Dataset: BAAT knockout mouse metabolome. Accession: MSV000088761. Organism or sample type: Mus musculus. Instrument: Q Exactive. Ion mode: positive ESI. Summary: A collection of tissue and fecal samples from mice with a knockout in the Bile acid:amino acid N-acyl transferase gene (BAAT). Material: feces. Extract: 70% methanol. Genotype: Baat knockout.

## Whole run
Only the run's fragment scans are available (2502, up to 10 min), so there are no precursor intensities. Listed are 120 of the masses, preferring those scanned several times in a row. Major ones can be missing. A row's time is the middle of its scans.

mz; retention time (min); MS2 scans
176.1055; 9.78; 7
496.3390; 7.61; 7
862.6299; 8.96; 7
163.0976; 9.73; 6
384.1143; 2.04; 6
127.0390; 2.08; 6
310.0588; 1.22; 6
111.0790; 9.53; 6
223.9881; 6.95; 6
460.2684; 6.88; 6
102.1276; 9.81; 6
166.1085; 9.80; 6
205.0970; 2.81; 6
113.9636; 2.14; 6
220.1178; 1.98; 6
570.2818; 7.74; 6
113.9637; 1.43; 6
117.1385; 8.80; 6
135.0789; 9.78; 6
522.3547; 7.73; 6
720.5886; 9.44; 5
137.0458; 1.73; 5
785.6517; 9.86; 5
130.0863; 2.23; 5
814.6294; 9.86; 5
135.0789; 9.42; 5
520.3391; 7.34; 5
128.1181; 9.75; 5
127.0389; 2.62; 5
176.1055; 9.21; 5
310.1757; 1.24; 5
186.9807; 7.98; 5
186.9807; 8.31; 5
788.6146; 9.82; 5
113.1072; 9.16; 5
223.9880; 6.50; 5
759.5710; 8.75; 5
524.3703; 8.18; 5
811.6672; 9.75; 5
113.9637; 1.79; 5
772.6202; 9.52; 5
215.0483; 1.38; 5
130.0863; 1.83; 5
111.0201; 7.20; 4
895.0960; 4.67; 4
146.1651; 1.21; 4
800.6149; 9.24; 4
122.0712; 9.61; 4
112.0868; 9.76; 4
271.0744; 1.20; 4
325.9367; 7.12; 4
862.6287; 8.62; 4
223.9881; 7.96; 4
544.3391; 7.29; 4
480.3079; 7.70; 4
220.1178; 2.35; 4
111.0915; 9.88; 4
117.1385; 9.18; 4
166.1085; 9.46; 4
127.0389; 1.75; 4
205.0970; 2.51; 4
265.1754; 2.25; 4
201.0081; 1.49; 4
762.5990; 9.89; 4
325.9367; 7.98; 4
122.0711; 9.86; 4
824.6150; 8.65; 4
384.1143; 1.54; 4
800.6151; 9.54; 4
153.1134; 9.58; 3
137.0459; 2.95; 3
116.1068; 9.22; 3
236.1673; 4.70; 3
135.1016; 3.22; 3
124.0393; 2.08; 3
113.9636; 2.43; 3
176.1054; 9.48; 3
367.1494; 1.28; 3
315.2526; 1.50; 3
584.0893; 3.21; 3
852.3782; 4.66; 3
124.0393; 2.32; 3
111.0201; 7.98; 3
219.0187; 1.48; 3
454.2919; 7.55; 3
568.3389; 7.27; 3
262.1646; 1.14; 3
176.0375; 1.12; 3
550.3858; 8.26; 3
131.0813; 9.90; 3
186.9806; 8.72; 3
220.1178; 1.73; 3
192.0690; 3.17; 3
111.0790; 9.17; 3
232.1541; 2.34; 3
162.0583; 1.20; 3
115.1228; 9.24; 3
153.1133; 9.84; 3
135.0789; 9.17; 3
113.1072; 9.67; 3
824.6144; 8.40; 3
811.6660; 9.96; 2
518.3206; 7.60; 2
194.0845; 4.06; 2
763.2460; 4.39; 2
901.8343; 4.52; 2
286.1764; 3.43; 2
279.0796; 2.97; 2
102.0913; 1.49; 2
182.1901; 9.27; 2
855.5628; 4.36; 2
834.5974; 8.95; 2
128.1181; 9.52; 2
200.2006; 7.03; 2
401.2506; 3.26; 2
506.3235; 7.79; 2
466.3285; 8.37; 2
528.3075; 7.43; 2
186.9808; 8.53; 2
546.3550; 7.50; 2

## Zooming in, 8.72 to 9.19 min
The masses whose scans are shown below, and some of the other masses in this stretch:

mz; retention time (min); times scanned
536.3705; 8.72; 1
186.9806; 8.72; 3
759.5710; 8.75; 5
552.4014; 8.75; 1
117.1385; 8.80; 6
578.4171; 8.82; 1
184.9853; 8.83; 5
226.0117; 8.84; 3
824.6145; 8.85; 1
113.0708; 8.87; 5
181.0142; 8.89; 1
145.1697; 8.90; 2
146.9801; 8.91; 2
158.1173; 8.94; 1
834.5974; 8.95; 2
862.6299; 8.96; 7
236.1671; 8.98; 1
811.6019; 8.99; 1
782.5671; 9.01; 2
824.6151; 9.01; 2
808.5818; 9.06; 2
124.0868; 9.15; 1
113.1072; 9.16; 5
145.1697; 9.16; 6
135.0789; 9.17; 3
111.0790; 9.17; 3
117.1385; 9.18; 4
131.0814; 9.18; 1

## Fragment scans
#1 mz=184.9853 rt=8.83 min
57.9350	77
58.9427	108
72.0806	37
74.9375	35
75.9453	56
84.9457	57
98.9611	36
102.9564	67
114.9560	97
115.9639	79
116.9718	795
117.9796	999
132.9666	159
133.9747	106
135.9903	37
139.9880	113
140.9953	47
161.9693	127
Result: Reads as inorganic or metal-containing ion.

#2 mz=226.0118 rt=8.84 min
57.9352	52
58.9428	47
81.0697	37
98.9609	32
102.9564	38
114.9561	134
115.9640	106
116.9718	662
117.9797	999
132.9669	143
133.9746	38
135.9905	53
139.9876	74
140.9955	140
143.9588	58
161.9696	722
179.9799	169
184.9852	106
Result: Reads as inorganic or metal-containing ion.

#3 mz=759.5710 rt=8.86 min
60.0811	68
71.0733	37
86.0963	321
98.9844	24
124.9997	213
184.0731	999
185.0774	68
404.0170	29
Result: Lipid PC 34:2 (C42H80NO8P, [M+H]+); chains and positions are not fixed. What was isolated is the M+1 isotope of that ion.

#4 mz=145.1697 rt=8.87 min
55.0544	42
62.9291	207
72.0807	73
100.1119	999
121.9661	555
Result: Tentative composition C8H21N2+. Likely class: Organonitrogen compounds.
Candidates for C8H20N2 [M+H]+, with the chance of each: 0.10 1-N,1-N,3-N,3-N-tetramethylbutane-1,3-diamine, CC(CCN(C)C)N(C)C; 0.07 N',N'-dimethylhexane-1,6-diamine, CN(C)CCCCCCN; 0.04 N,N'-diethylbutane-1,4-diamine, CCNCCCCNCC; 0.79 none of these
Annotated peaks: m/z 55.0544 C4H7+; m/z 72.0807 C4H10N+ (C4H11N lost); m/z 100.1119 C6H14N+ (C2H7N lost)

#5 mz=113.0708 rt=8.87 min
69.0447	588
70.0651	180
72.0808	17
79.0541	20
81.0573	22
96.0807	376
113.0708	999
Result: [M+H]+ of C5H8N2O, probably OCCn1ccnc1. Likely class: Azoles.
Candidates for C5H8N2O [M+H]+, with the chance of each: 0.75 OCCn1ccnc1; 0.25 none of these
Annotated peaks: m/z 69.0447 C3H5N2+ (C2H4O lost); m/z 70.0651 C4H8N+ (HNCO lost); m/z 113.0708 C5H9N2O+ (precursor)

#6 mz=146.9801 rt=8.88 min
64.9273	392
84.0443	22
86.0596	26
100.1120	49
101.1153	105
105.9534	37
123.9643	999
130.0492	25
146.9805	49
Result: Reads as inorganic or metal-containing ion.

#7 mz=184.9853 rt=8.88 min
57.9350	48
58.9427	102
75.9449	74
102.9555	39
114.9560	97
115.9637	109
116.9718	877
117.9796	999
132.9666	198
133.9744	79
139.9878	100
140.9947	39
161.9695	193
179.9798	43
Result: Reads as inorganic or metal-containing ion.

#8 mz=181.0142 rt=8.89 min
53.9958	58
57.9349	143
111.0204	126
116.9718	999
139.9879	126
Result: Reads as inorganic or metal-containing ion. A better scan would help confirm this.

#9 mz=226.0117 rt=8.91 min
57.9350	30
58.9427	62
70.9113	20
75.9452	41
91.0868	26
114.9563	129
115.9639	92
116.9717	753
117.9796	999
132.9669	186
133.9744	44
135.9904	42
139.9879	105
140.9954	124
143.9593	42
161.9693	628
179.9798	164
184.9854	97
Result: Reads as inorganic or metal-containing ion.

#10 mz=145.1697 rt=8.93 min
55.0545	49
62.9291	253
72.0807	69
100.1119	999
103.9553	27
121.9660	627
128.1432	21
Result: Ion C8H21N2+, likely [M+H]+ of C8H20N2; structure open. Likely class: Organonitrogen compounds.
Candidates for C8H20N2 [M+H]+, with the chance of each: 0.10 1-N,1-N,3-N,3-N-tetramethylbutane-1,3-diamine, CC(CCN(C)C)N(C)C; 0.07 N',N'-dimethylhexane-1,6-diamine, CN(C)CCCCCCN; 0.04 N,N'-diethylbutane-1,4-diamine, CCNCCCCNCC; 0.79 none of these
Annotated peaks: m/z 55.0545 C4H7+; m/z 72.0807 C4H10N+ (C4H11N lost); m/z 100.1119 C6H14N+ (C2H7N lost)

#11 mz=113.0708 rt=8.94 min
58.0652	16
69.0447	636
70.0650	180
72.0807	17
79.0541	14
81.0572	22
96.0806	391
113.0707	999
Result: [M+H]+ of C5H8N2O, probably OCCn1ccnc1. Likely class: Azoles.
Candidates for C5H8N2O [M+H]+, with the chance of each: 0.75 OCCn1ccnc1; 0.25 none of these
Annotated peaks: m/z 69.0447 C3H5N2+ (C2H4O lost); m/z 70.0650 C4H8N+ (HNCO lost); m/z 113.0707 C5H9N2O+ (precursor)

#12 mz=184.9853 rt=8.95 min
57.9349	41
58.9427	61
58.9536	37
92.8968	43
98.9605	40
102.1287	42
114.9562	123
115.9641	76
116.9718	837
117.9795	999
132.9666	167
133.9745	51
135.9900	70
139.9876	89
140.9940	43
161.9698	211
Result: Reads as inorganic or metal-containing ion.

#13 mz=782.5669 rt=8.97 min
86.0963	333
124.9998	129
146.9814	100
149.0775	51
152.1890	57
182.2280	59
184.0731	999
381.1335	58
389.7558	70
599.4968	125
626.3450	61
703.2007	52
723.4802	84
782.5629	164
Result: The ion is C42H82NNaO8P+. A better scan would help confirm this.
Annotated peaks: m/z 86.0963 C5H12N+; m/z 146.9814 C2H5NaO4P+; m/z 782.5629 C42H82NNaO8P+ (precursor)

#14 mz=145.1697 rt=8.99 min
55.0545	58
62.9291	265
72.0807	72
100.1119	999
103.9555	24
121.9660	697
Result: Ion C8H21N2+, likely [M+H]+ of C8H20N2; structure open.
Candidates for C8H20N2 [M+H]+, with the chance of each: 0.10 1-N,1-N,3-N,3-N-tetramethylbutane-1,3-diamine, CC(CCN(C)C)N(C)C; 0.07 N',N'-dimethylhexane-1,6-diamine, CN(C)CCCCCCN; 0.04 N,N'-diethylbutane-1,4-diamine, CCNCCCCNCC; 0.79 none of these
Annotated peaks: m/z 55.0545 C4H7+; m/z 72.0807 C4H10N+ (C4H11N lost); m/z 100.1119 C6H14N+ (C2H7N lost)

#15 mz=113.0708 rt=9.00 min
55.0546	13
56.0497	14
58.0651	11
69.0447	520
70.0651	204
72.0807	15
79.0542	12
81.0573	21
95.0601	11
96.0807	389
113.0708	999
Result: Ion C5H9N2O+, likely [M+H]+ of C5H8N2O; structure open.
Annotated peaks: m/z 69.0447 C3H5N2+ (C2H4O lost); m/z 70.0651 C4H8N+ (HNCO lost); m/z 113.0708 C5H9N2O+ (precursor)

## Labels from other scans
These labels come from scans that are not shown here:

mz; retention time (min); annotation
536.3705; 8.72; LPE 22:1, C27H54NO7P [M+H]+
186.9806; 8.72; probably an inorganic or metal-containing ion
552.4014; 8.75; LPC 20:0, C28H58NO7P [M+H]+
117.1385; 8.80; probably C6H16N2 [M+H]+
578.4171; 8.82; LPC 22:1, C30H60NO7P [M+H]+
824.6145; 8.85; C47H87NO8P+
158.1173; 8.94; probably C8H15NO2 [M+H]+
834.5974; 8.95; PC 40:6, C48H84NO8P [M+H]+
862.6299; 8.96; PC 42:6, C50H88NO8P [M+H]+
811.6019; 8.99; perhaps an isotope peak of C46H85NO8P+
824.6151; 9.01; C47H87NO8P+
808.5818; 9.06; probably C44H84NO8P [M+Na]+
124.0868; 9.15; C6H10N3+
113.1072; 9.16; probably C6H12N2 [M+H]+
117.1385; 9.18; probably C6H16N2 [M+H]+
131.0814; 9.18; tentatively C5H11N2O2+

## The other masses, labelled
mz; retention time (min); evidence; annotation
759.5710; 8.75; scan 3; perhaps an isotope peak of C42H81NO8P+
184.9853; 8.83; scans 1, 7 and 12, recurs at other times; probably an inorganic or metal-containing ion (perhaps background, or a peak's tail)
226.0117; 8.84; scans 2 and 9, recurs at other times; probably an inorganic or metal-containing ion (perhaps background, or a peak's tail)
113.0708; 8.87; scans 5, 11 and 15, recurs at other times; likely OCCn1ccnc1, C5H8N2O [M+H]+ (perhaps background, or a peak's tail)
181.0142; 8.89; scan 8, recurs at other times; probably an inorganic or metal-containing ion (perhaps background, or a peak's tail)
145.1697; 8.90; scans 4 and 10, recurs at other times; probably C8H20N2 [M+H]+ (perhaps background, or a peak's tail)
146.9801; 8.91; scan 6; probably an inorganic or metal-containing ion
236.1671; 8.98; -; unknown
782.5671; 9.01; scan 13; probably C42H82NNaO8P+
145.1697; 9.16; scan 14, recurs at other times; probably C8H20N2 [M+H]+ (perhaps background, or a peak's tail)
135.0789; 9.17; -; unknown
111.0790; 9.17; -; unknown